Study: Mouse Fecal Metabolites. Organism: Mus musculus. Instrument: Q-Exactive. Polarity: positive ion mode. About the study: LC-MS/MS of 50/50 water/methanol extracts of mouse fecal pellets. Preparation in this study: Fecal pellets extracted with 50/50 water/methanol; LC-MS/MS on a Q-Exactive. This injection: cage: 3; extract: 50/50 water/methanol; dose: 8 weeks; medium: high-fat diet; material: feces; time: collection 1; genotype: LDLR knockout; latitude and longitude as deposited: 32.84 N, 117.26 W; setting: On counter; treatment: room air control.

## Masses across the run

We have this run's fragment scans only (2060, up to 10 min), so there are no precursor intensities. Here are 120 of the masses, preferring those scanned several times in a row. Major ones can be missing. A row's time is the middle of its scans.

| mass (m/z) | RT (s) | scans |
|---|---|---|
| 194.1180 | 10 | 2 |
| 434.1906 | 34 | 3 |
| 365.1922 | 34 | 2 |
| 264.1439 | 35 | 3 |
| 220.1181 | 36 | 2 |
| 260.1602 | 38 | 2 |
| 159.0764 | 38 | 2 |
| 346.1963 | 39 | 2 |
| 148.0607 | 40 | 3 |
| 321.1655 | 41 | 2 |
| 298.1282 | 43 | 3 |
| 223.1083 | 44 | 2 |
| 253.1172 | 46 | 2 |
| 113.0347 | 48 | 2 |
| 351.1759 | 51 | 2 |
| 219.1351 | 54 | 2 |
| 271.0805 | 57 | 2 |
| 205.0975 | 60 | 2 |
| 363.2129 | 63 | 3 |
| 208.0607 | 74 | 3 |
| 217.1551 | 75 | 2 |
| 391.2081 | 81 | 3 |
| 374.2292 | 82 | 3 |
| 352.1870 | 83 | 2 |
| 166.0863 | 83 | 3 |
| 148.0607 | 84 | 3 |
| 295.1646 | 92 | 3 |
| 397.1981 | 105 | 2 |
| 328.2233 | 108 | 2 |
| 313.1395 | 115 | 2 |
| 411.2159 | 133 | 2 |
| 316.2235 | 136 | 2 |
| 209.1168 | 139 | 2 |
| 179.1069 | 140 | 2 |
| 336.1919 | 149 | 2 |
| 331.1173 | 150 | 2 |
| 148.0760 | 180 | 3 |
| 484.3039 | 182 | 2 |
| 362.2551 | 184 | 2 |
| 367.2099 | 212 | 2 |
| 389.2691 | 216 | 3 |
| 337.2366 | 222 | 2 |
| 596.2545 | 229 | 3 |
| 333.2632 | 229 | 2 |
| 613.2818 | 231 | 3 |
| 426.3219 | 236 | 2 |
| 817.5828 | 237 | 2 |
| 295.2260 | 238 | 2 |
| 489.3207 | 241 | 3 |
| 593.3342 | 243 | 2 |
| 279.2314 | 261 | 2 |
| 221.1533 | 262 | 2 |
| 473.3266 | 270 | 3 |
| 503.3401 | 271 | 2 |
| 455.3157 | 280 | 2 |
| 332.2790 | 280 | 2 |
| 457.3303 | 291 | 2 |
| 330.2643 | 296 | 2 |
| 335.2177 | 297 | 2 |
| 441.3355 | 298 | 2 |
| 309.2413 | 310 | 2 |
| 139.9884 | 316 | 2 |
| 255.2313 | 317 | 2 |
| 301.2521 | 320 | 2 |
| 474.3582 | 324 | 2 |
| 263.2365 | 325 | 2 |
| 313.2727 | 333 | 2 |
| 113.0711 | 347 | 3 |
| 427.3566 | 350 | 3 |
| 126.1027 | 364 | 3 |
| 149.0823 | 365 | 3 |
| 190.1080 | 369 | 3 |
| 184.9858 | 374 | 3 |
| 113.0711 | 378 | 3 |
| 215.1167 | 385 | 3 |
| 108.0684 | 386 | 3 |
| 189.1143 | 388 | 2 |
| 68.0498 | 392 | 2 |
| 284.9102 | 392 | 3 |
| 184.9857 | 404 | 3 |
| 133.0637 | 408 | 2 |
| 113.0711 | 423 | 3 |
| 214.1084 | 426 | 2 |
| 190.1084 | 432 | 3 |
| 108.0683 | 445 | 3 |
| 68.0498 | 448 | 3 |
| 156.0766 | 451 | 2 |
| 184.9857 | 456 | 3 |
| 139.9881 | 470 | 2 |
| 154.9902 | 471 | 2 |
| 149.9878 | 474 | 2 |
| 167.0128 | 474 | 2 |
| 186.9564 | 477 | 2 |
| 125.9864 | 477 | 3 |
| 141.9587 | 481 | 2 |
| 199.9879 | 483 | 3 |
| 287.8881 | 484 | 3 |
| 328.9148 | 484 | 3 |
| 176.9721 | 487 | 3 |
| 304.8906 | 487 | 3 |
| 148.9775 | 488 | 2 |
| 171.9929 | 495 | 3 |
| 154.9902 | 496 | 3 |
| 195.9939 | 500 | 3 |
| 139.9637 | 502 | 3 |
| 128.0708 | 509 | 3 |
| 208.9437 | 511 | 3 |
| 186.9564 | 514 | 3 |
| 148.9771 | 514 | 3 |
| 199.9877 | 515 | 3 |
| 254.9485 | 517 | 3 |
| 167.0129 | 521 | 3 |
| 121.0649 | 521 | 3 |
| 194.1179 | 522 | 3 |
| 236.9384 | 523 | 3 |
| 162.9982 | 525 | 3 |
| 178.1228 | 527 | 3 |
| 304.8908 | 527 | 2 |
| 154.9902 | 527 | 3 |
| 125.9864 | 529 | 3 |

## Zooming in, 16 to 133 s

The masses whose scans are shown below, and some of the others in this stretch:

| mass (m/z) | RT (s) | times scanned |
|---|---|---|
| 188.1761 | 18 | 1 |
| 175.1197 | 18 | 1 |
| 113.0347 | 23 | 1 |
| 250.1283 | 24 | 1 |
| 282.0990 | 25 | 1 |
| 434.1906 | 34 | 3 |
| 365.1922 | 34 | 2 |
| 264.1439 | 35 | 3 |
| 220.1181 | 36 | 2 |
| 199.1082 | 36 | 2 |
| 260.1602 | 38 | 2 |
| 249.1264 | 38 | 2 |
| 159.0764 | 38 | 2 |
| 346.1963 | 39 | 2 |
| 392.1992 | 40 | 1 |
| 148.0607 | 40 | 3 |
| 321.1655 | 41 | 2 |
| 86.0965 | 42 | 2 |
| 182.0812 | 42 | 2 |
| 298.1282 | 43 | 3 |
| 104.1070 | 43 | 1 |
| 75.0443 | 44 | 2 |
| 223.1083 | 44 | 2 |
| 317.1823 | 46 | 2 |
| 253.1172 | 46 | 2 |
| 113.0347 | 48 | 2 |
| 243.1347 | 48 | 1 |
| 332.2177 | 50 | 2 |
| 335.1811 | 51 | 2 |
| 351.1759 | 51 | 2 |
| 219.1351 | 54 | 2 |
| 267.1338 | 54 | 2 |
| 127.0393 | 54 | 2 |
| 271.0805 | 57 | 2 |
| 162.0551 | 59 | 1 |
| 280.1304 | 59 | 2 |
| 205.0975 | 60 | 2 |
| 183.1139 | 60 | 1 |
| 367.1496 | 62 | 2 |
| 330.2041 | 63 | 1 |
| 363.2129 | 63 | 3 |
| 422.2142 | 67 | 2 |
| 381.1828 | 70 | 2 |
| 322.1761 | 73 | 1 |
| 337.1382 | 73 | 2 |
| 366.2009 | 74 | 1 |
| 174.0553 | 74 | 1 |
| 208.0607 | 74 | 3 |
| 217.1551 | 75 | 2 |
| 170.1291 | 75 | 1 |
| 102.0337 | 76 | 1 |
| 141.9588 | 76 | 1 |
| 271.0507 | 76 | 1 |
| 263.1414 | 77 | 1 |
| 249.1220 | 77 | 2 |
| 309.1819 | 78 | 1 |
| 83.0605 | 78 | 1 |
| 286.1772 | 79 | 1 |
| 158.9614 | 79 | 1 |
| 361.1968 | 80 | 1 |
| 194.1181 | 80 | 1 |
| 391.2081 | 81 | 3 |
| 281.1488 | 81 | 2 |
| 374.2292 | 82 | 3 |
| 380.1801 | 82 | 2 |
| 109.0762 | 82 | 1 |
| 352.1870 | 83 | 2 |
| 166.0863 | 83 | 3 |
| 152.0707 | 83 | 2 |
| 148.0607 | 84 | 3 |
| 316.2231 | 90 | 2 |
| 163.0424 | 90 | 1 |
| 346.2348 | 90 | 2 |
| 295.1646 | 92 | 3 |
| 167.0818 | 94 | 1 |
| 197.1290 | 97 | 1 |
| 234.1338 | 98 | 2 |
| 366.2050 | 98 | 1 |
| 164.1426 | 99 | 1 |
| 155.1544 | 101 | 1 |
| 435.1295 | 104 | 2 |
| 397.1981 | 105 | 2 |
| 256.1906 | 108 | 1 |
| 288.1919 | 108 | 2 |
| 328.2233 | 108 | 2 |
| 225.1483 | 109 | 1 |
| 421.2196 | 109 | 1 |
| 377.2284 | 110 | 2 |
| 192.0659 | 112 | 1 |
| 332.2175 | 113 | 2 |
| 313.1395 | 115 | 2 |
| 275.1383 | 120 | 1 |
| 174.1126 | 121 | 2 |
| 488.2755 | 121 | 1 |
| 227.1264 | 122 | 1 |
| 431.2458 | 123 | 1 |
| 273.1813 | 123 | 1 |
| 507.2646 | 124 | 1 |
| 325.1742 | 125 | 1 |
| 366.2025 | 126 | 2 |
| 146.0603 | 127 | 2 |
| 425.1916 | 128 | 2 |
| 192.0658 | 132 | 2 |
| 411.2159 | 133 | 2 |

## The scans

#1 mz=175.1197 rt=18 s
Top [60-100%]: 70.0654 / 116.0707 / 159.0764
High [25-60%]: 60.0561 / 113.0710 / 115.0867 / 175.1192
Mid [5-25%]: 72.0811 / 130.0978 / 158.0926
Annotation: Composition C6H15N4O2+; not identified further. Class: Carboxylic acids and derivatives. May be an in-source fragment.
Fragment ions:
  70.0654: C4H8N+ loss of C2H7N3O2
  72.0811: C4H10N+ loss of C2H5N3O2
  113.0710: C5H9N2O+ loss of CH6N2O
  115.0867: C5H11N2O+ loss of CH4N2O
  116.0707: C5H10NO2+ loss of CH5N3
  130.0978: C5H12N3O+ loss of CH3NO
  158.0926: C6H12N3O2+ loss of NH3
  175.1192: C6H15N4O2+ precursor

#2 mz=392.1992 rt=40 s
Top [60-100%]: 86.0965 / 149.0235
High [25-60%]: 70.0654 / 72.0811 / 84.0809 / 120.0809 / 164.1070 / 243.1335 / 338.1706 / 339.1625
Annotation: Fragments with one fitting formula: 120.0809 C8H10N+, 86.0965 C5H12N+, 84.0809 C5H10N+, 72.0811 C4H10N+, 70.0654 C4H8N+. Often a marker: 120.0809 (phenylalanine immonium), 86.0965 (leucine or isoleucine immonium), 84.0809 (lysine or pipecolate immonium); isomers are possible. Ranked ion formulas (unconfirmed): C20H30N3O3S+, score 0.13. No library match.

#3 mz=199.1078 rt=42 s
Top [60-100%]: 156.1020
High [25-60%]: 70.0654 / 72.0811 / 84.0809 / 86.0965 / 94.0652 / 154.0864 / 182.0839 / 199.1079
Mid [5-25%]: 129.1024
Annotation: Composition C9H15N2O3+; not identified further.
Fragment ions:
  70.0654: C4H8N+ loss of C5H7NO3
  72.0811: C4H10N+ loss of C5H5NO3
  84.0809: C5H10N+ loss of C4H5NO3
  86.0965: C5H12N+ loss of C4H3NO3
  94.0652: C6H8N+ loss of C3H7NO3
  129.1024: C6H13N2O+ loss of C3H2O2
  154.0864: C8H12NO2+ loss of CH3NO
  156.1020: C8H14NO2+ loss of HNCO
  199.1079: C9H15N2O3+ precursor

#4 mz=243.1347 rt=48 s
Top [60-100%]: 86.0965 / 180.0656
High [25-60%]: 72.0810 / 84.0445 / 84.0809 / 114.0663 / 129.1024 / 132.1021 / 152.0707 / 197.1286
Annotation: Composition C11H19N2O4+; not identified further.
Fragment ions:
  72.0810: C4H10N+ loss of C7H9NO4
  84.0445: C4H6NO+ loss of C7H13NO3
  84.0809: C5H10N+ loss of C6H9NO4
  86.0965: C5H12N+ loss of C6H7NO4
  129.1024: C6H13N2O+ loss of C5H6O3
  132.1021: C6H14NO2+ loss of C5H5NO2
  152.0707: C8H10NO2+ loss of C3H9NO2
  180.0656: C9H10NO3+
  197.1286: C10H17N2O2+ loss of CH2O2

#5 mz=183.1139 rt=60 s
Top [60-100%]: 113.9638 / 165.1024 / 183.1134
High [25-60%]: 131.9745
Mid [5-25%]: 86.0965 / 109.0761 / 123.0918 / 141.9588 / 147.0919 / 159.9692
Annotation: Best ion formula, uncertain: C9H15N2O2+. The call may need more than this one scan.
Fragment ions:
  86.0965: C5H12N+ loss of C4H3NO2
  109.0761: C6H9N2+ loss of C3H6O2
  123.0918: C7H11N2+ loss of C2H4O2
  147.0919: C9H11N2+ loss of 2 H2O
  165.1024: C9H13N2O+ loss of H2O
  183.1134: C9H15N2O2+ precursor

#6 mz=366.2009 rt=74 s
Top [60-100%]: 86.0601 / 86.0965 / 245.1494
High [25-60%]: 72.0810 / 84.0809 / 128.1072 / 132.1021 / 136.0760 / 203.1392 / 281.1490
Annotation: Fragments with one fitting formula: 86.0965 C5H12N+, 86.0601 C4H8NO+, 84.0809 C5H10N+, 72.0810 C4H10N+. Often a marker: 86.0965 (leucine or isoleucine immonium), 84.0809 (lysine or pipecolate immonium); isomers are possible. Formula: undetermined. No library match.

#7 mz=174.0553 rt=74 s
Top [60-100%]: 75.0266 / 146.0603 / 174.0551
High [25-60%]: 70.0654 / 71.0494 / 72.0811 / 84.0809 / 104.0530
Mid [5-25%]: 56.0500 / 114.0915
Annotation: Best ion formula, uncertain: C10H8NO2+. A better scan would help confirm this.

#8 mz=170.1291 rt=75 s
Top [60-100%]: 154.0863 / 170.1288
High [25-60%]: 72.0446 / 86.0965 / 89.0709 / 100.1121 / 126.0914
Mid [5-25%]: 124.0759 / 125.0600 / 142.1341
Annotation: Neutral losses: CO to 142.1341. Fragments with one fitting formula: 100.1121 C6H14N+, 89.0709 C3H9N2O+, 86.0965 C5H12N+, 72.0446 C3H6NO+. Often a marker: 86.0965 (leucine or isoleucine immonium); isomers are possible. Formula: undetermined. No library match.

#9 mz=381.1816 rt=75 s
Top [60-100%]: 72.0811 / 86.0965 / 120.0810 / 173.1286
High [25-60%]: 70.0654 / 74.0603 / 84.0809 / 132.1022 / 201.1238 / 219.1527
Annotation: Fragments with one fitting formula: 120.0810 C8H10N+, 86.0965 C5H12N+, 84.0809 C5H10N+, 74.0603 C3H8NO+, 72.0811 C4H10N+, 70.0654 C4H8N+. Often a marker: 120.0810 (phenylalanine immonium), 86.0965 (leucine or isoleucine immonium), 84.0809 (lysine or pipecolate immonium); isomers are possible. Ranked ion formulas (unconfirmed): C22H25N2O4+, score 0.33. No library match.

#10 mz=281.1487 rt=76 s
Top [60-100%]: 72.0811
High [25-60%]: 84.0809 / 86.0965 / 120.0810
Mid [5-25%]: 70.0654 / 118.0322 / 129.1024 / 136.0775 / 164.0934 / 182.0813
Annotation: Likely Val-Tyr, CC(C)C(N)C(=O)NC(Cc1ccc(O)cc1)C(=O)O or a close isomer (C14H20N2O4, [M+H]+). Class: Carboxylic acids and derivatives.
Fragment ions:
  70.0654: C4H8N+
  72.0811: C4H10N+
  84.0809: C5H10N+ loss of C9H11NO4
  86.0965: C5H12N+ loss of C9H9NO4
  120.0810: C8H10N+ loss of C6H11NO4
  129.1024: C6H13N2O+ loss of C8H8O3
  164.0934: C9H12N2O+•
  182.0813: C9H12NO3+ loss of C5H9NO
Chance of each structure for C14H20N2O4 [M+H]+:
  0.43 Val-Tyr, CC(C)C(N)C(=O)NC(Cc1ccc(O)cc1)C(=O)O
  0.57 not listed

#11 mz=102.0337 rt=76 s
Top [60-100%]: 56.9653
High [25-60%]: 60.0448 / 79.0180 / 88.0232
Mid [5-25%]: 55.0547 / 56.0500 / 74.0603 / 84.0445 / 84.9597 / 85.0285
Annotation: Formula: undetermined. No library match.

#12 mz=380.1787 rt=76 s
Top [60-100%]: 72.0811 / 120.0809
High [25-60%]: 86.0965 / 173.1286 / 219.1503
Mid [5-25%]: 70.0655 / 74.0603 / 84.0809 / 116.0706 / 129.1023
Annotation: [M+H]+ of C18H25N3O6; a weak lead is Val-Phe-Asp, CC(C)C(N)C(=O)NC(Cc1ccccc1)C(=O)NC(CC(=O)O)C(=O)O or something close to it.
Fragment ions:
  70.0655: C4H8N+
  72.0811: C4H10N+
  74.0603: C3H8NO+
  84.0809: C5H10N+
  86.0965: C5H12N+
  116.0706: C5H10NO2+
  120.0809: C8H10N+
  129.1023: C6H13N2O+
  173.1286: C8H17N2O2+
  219.1503: C13H19N2O+ loss of C5H7NO5

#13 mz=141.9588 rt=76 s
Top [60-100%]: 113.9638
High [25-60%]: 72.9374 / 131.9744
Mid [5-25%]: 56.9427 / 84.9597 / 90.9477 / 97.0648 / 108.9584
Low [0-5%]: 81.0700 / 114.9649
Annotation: Reads as inorganic or metal-containing ion.

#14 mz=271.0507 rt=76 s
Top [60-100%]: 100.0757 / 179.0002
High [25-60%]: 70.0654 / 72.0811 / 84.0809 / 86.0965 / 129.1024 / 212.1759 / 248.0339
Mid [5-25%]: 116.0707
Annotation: Likely iron adduct ion: FeC10H17NO4+.

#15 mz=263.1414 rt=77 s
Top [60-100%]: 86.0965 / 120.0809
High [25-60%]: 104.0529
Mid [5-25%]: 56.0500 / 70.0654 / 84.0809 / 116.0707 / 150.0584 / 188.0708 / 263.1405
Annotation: Likely Leu-met, CSCCC(NC(=O)C(N)CC(C)C)C(=O)O or a close isomer (C11H22N2O3S, [M+H]+). Class: Carboxylic acids and derivatives.
Fragment ions:
  56.0500: C3H6N+
  70.0654: C4H8N+ loss of C7H15NO3S
  84.0809: C5H10N+ loss of C6H13NO3S
  86.0965: C5H12N+ loss of C6H11NO3S
  104.0529: C4H10NS+ loss of C7H13NO3
  116.0707: C5H10NO2+ loss of C6H13NOS
  120.0809: C8H10N+
  150.0584: C5H12NO2S+ loss of C6H11NO
  263.1405: C11H23N2O3S+ precursor
Chance of each structure for C11H22N2O3S [M+H]+:
  0.18 Leu-met, CSCCC(NC(=O)C(N)CC(C)C)C(=O)O
  0.10 H-Ile-Met-OH, CCC(C)C(N)C(=O)NC(CCSC)C(=O)O
  0.72 not listed

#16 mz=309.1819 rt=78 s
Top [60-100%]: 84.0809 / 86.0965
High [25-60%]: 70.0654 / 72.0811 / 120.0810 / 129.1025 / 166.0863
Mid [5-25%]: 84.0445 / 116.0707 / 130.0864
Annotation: Best ion formula, uncertain: C16H25N2O4+. The call may need more than this one scan.
Fragment ions:
  70.0654: C4H8N+
  72.0811: C4H10N+
  84.0445: C4H6NO+
  84.0809: C5H10N+
  86.0965: C5H12N+
  116.0707: C5H10NO2+ loss of C11H15NO2
  120.0810: C8H10N+ loss of C8H15NO4
  129.1025: C6H13N2O+ loss of C10H12O3
  130.0864: C6H12NO2+ loss of C10H13NO2
  166.0863: C9H12NO2+ loss of C7H13NO2

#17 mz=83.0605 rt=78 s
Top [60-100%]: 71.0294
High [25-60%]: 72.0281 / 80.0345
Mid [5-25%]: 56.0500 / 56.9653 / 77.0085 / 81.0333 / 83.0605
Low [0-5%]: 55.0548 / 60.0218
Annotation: Best ion formula, uncertain: C4H7N2+. The call may need more than this one scan. Much of the strong signal is not assigned to this ion.

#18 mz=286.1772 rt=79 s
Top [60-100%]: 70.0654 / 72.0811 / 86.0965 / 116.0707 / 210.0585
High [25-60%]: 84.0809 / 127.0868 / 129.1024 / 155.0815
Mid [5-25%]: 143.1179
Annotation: Likely formula C13H23N3O4 ([M+H]+, ion C13H24N3O4+). A better scan would help confirm this.
Fragment ions:
  70.0654: C4H8N+
  72.0811: C4H10N+
  84.0809: C5H10N+
  86.0965: C5H12N+
  116.0707: C5H10NO2+ loss of C8H14N2O2
  127.0868: C6H11N2O+ loss of C7H13NO3
  129.1024: C6H13N2O+ loss of C7H11NO3
  143.1179: C7H15N2O+ loss of C6H9NO3
  155.0815: C7H11N2O2+ loss of C6H13NO2

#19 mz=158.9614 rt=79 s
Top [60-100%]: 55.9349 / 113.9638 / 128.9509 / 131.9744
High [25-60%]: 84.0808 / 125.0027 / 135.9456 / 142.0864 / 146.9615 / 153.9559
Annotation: Reads as salt cluster ion.

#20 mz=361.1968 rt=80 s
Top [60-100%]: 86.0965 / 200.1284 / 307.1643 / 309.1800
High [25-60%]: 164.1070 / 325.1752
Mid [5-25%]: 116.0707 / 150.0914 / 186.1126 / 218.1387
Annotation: Likely formula C16H28N2O7 ([M+H]+, ion C16H29N2O7+).
Fragment ions:
  86.0965: C5H12N+
  116.0707: C5H10NO2+
  150.0914: C9H12NO+
  164.1070: C10H14NO+ loss of C6H15NO6
  186.1126: C9H16NO3+ loss of C7H13NO4
  200.1284: C10H18NO3+ loss of C6H11NO4
  218.1387: C10H20NO4+ loss of C6H9NO3
  307.1643: C16H23N2O4+ loss of 3 H2O
  325.1752: C16H25N2O5+ loss of 2 H2O

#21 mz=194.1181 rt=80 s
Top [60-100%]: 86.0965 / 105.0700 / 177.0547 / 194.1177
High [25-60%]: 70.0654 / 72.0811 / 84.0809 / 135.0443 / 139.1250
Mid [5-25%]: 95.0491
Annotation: Likely formula C11H15NO2 ([M+H]+, ion C11H16NO2+). A better scan would help confirm this.
Fragment ions:
  70.0654: C4H8N+ loss of C7H8O2
  72.0811: C4H10N+ loss of C7H6O2
  84.0809: C5H10N+ loss of C6H6O2
  86.0965: C5H12N+ loss of C6H4O2
  95.0491: C6H7O+ loss of C5H9NO
  105.0700: C8H9+ loss of C3H7NO2
  135.0443: C8H7O2+ loss of C3H9N
  194.1177: C11H16NO2+ precursor

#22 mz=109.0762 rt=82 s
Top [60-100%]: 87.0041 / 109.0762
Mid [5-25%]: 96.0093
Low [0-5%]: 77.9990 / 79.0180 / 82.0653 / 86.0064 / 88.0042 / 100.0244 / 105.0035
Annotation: Likely formula C6H8N2 ([M+H]+, ion C6H9N2+). Much of the strong signal is not assigned to this ion.

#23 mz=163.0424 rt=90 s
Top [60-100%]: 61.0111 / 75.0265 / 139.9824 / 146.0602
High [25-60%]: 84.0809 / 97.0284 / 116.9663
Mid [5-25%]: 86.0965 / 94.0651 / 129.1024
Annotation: Formula: undetermined. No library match.

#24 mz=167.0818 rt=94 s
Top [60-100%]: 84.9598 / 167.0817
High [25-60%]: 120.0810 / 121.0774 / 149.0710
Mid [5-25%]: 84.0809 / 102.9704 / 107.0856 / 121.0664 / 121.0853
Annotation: Composition C8H11N2O2+; not identified further.

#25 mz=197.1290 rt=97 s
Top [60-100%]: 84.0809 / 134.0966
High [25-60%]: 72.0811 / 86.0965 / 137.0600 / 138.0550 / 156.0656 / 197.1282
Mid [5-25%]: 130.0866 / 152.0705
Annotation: Composition C10H17N2O2+; not identified further.
Fragment ions:
  72.0811: C4H10N+ loss of C6H7NO2
  84.0809: C5H10N+ loss of C5H7NO2
  86.0965: C5H12N+ loss of C5H5NO2
  130.0866: C6H12NO2+ loss of C4H5N
  134.0966: C9H12N+ loss of CH5NO2
  137.0600: C8H9O2+ loss of C2H8N2
  138.0550: C7H8NO2+ loss of C3H9N
  152.0705: C8H10NO2+ loss of C2H7N
  197.1282: C10H17N2O2+ precursor

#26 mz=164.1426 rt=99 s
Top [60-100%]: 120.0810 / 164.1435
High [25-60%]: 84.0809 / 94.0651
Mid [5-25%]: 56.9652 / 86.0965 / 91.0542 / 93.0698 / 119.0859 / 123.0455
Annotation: Likely formula C11H17N ([M+H]+, ion C11H18N+).
Fragment ions:
  84.0809: C5H10N+ loss of C6H8
  86.0965: C5H12N+ loss of C6H6
  91.0542: C7H7+ loss of C4H11N
  93.0698: C7H9+ loss of C4H9N
  94.0651: C6H8N+ loss of C5H10
  119.0859: C9H11+ loss of C2H7N
  120.0810: C8H10N+ loss of C3H8
  164.1435: C11H18N+ precursor

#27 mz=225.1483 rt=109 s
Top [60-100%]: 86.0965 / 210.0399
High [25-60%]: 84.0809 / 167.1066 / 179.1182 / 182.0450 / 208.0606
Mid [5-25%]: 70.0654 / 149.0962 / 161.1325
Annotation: Neutral losses: CH2O2 + H2O to 161.1325. Fragments with one fitting formula: 161.1325 C12H17+, 86.0965 C5H12N+. Often a marker: 86.0965 (leucine or isoleucine immonium); isomers are possible. Formula: undetermined. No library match.

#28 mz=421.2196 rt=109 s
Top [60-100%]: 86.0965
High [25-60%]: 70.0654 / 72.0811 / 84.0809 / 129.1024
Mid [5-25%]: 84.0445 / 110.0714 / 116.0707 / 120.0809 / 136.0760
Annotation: Fragments with one fitting formula: 120.0809 C8H10N+, 116.0707 C5H10NO2+, 86.0965 C5H12N+, 84.0809 C5H10N+, 84.0445 C4H6NO+, 72.0811 C4H10N+, 70.0654 C4H8N+. Often a marker: 120.0809 (phenylalanine immonium), 86.0965 (leucine or isoleucine immonium), 84.0809 (lysine or pipecolate immonium); isomers are possible. Formula: undetermined. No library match.

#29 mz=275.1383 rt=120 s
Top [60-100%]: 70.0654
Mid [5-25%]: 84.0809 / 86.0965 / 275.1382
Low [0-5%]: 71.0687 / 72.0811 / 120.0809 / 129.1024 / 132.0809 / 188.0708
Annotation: Composition C15H19N2O3+; not identified further.
Fragment ions:
  70.0654: C4H8N+
  84.0809: C5H10N+ loss of C10H9NO3
  86.0965: C5H12N+ loss of C10H7NO3
  120.0809: C8H10N+ loss of C7H9NO3
  129.1024: C6H13N2O+ loss of C9H6O2
  275.1382: C15H19N2O3+ precursor

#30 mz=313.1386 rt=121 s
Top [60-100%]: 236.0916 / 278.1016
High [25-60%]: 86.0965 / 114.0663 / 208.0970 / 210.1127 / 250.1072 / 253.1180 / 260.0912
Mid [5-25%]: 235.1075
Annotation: Best ion formula, uncertain: C14H21N2O6+.
Fragment ions:
  86.0965: C5H12N+
  208.0970: C11H14NO3+ loss of C3H7NO3
  210.1127: C11H16NO3+ loss of C3H5NO3
  235.1075: C12H15N2O3+ loss of C2H6O3
  236.0916: C12H14NO4+ loss of C2H7NO2
  250.1072: C13H16NO4+ loss of CH5NO2
  253.1180: C12H17N2O4+ loss of C2H4O2
  260.0912: C14H14NO4+ loss of 2 H2O + NH3
  278.1016: C14H16NO5+ loss of H2O + NH3

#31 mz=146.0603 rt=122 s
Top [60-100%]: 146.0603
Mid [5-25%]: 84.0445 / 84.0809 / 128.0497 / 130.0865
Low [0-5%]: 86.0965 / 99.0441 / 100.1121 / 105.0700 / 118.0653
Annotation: Best ion formula, uncertain: C9H8NO+.

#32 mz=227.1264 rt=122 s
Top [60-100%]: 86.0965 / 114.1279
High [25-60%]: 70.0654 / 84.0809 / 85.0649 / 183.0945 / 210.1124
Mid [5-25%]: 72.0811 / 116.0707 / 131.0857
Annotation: Fragments with one fitting formula: 86.0965 C5H12N+, 84.0809 C5H10N+, 72.0811 C4H10N+, 70.0654 C4H8N+. Often a marker: 86.0965 (leucine or isoleucine immonium), 84.0809 (lysine or pipecolate immonium), 70.0654 (proline immonium); isomers are possible. Formula: undetermined. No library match.

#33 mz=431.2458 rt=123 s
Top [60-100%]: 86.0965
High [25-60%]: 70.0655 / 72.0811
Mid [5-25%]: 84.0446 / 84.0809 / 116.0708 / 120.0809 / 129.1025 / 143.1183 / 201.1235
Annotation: [M+H]+ of C19H34N4O7; a weak lead is CCC(C)C(N)C(=O)NC(C)C(=O)NC(C(=O)NC(CCC(=O)O)C(=O)O)C(C)C or something close to it.
Fragment ions:
  70.0655: C4H8N+
  72.0811: C4H10N+
  84.0446: C4H6NO+
  84.0809: C5H10N+
  86.0965: C5H12N+
  116.0708: C5H10NO2+
  120.0809: C8H10N+
  129.1025: C6H13N2O+
  143.1183: C7H15N2O+
  201.1235: C9H17N2O3+

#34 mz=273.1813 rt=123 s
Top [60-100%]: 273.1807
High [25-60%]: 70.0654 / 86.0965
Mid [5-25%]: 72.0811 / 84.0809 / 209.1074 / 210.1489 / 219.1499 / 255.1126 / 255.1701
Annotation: Best ion formula, uncertain: C13H25N2O4+.
Fragment ions:
  70.0654: C4H8N+
  72.0811: C4H10N+
  84.0809: C5H10N+ loss of C8H15NO4
  86.0965: C5H12N+ loss of C8H13NO4
  210.1489: C12H20NO2+ loss of CH5NO2
  219.1499: C13H19N2O+ loss of 3 H2O
  255.1701: C13H23N2O3+ loss of H2O
  273.1807: C13H25N2O4+ precursor

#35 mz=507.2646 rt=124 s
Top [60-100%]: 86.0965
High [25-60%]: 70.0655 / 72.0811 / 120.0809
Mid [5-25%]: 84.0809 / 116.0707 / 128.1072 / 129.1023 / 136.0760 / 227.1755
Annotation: Best ion formula, uncertain: C21H39N4O10+. This ion alone may not settle the call.
Fragment ions:
  70.0655: C4H8N+
  72.0811: C4H10N+
  84.0809: C5H10N+
  86.0965: C5H12N+
  116.0707: C5H10NO2+
  120.0809: C8H10N+
  128.1072: C7H14NO+
  129.1023: C6H13N2O+
  136.0760: C8H10NO+
  227.1755: C12H23N2O2+

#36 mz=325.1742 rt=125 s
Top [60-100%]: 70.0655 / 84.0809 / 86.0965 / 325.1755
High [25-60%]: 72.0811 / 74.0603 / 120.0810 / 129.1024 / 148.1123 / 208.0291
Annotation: Composition C16H25N2O5+; not identified further.
Fragment ions:
  70.0655: C4H8N+
  72.0811: C4H10N+
  74.0603: C3H8NO+
  84.0809: C5H10N+
  86.0965: C5H12N+
  120.0810: C8H10N+
  129.1024: C6H13N2O+ loss of C10H12O4
  148.1123: C10H14N+ loss of C6H11NO5
  325.1755: C16H25N2O5+ precursor

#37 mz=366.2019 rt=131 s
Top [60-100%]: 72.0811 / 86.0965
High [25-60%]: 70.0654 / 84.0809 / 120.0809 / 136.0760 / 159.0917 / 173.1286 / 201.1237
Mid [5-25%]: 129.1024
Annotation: [M+H]+ of C18H27N3O5; a weak lead is Ser-Ile-Phe, CCC(C)C(NC(=O)C(N)CO)C(=O)NC(Cc1ccccc1)C(=O)O or something close to it. Class: Polypeptides.
Fragment ions:
  70.0654: C4H8N+
  72.0811: C4H10N+
  84.0809: C5H10N+
  86.0965: C5H12N+
  120.0809: C8H10N+
  129.1024: C6H13N2O+
  136.0760: C8H10NO+
  159.0917: C10H11N2+
  173.1286: C8H17N2O2+ loss of C10H11NO3
  201.1237: C9H17N2O3+ loss of C9H11NO2

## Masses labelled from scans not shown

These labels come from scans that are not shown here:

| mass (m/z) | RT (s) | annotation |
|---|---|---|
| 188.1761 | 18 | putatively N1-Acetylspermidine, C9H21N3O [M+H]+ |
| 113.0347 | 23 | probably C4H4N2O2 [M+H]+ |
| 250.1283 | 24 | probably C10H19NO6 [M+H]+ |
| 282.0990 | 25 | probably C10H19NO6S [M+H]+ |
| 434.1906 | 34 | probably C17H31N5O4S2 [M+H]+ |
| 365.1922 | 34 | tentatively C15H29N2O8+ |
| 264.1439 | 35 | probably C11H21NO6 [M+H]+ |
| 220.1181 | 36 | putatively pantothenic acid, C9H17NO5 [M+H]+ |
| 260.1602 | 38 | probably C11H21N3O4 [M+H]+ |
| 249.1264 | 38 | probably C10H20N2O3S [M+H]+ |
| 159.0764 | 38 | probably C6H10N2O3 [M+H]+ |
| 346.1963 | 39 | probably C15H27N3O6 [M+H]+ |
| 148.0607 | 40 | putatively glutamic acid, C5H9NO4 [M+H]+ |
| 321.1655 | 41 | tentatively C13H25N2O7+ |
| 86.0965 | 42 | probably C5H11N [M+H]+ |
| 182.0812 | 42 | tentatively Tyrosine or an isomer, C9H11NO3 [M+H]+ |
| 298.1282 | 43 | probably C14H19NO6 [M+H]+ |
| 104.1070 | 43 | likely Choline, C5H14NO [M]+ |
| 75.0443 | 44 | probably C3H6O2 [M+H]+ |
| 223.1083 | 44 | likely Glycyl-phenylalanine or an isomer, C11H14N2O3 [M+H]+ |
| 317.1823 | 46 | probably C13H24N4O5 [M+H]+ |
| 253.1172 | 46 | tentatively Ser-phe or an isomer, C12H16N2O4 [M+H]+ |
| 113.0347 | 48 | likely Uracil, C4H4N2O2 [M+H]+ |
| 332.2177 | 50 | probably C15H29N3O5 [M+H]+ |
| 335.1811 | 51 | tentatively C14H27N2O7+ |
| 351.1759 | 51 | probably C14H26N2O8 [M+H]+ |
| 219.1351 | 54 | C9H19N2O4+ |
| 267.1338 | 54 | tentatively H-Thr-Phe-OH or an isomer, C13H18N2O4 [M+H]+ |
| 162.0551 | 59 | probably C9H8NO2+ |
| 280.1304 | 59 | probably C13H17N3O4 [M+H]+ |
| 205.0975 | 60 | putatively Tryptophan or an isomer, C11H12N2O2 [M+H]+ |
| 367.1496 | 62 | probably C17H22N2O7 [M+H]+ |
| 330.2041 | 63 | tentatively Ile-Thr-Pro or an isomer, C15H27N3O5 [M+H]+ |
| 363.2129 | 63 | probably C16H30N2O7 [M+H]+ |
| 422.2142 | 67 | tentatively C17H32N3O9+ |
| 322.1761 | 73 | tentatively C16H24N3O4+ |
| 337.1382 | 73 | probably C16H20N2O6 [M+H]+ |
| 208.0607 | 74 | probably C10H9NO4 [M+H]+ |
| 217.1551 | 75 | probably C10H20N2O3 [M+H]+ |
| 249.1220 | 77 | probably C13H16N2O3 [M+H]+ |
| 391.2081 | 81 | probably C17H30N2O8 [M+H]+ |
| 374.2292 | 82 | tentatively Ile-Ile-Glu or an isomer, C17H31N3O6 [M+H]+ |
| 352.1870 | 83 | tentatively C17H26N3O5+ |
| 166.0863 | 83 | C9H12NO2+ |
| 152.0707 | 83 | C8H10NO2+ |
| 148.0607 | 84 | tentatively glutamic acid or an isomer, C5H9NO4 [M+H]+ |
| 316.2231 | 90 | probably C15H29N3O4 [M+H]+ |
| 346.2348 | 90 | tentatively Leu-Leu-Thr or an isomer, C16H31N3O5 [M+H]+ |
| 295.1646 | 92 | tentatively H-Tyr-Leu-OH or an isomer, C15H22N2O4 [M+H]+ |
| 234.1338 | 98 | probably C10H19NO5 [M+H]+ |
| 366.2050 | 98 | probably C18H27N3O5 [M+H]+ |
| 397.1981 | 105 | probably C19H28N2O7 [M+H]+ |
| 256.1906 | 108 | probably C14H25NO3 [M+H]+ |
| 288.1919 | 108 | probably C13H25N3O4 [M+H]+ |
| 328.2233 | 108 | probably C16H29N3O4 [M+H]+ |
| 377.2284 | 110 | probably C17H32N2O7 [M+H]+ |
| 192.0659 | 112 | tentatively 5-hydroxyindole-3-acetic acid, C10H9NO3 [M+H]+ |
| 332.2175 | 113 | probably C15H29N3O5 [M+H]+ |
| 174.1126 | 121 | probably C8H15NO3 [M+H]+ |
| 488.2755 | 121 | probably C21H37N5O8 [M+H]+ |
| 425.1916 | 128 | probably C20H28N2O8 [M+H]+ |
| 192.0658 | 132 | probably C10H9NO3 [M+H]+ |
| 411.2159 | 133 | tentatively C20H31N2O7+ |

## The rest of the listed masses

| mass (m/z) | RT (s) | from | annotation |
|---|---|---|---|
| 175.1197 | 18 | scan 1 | C6H15N4O2+ |
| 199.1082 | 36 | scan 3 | C9H15N2O3+ |
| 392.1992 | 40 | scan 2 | no label |
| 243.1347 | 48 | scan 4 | C11H19N2O4+ |
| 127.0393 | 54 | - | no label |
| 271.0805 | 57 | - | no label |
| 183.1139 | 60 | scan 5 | tentatively C9H15N2O2+ |
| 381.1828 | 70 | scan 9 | no label |
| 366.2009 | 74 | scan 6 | no label |
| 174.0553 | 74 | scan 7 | tentatively C10H8NO2+ |
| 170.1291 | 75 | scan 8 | no label |
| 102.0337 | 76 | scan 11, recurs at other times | no label (perhaps background, or a peak's tail) |
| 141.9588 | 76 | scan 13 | probably an inorganic or metal-containing ion |
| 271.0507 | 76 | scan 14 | probably an iron adduct ion |
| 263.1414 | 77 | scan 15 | likely Leu-met or an isomer, C11H22N2O3S [M+H]+ |
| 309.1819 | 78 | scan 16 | tentatively C16H25N2O4+ |
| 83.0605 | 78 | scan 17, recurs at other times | tentatively C4H7N2+ (the spectrum may be mixed) (perhaps background, or a peak's tail) |
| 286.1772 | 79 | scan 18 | probably C13H23N3O4 [M+H]+ |
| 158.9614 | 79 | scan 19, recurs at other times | probably a salt cluster ion (perhaps background, or a peak's tail) |
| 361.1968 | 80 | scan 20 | probably C16H28N2O7 [M+H]+ |
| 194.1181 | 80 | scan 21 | probably C11H15NO2 [M+H]+ |
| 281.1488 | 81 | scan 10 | likely Val-Tyr or an isomer, C14H20N2O4 [M+H]+ |
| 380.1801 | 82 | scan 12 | tentatively Val-Phe-Asp or an isomer, C18H25N3O6 [M+H]+ |
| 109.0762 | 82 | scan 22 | probably C6H8N2 [M+H]+ (the spectrum may be mixed) |
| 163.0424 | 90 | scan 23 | no label |
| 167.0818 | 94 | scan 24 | probably C8H11N2O2+ |
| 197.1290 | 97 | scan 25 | C10H17N2O2+ |
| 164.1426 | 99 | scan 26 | probably C11H17N [M+H]+ |
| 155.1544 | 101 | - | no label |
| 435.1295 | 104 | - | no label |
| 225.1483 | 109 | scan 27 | no label |
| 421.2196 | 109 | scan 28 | no label |
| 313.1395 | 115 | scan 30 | tentatively C14H21N2O6+ |
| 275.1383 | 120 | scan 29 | C15H19N2O3+ |
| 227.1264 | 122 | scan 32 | no label |
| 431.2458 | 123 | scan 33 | tentatively CCC(C)C(N)C(=O)NC(C)C(=O)NC(C(=O)NC(CCC(=O)O)C(=O)O)C(C)C or an isomer, C19H34N4O7 [M+H]+ |
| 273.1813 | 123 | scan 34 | tentatively C13H25N2O4+ |
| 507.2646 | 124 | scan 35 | tentatively C21H39N4O10+ |
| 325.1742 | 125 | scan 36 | C16H25N2O5+ |
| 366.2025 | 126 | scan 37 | tentatively Ser-Ile-Phe or an isomer, C18H27N3O5 [M+H]+ |
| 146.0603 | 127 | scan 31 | tentatively C9H8NO+ |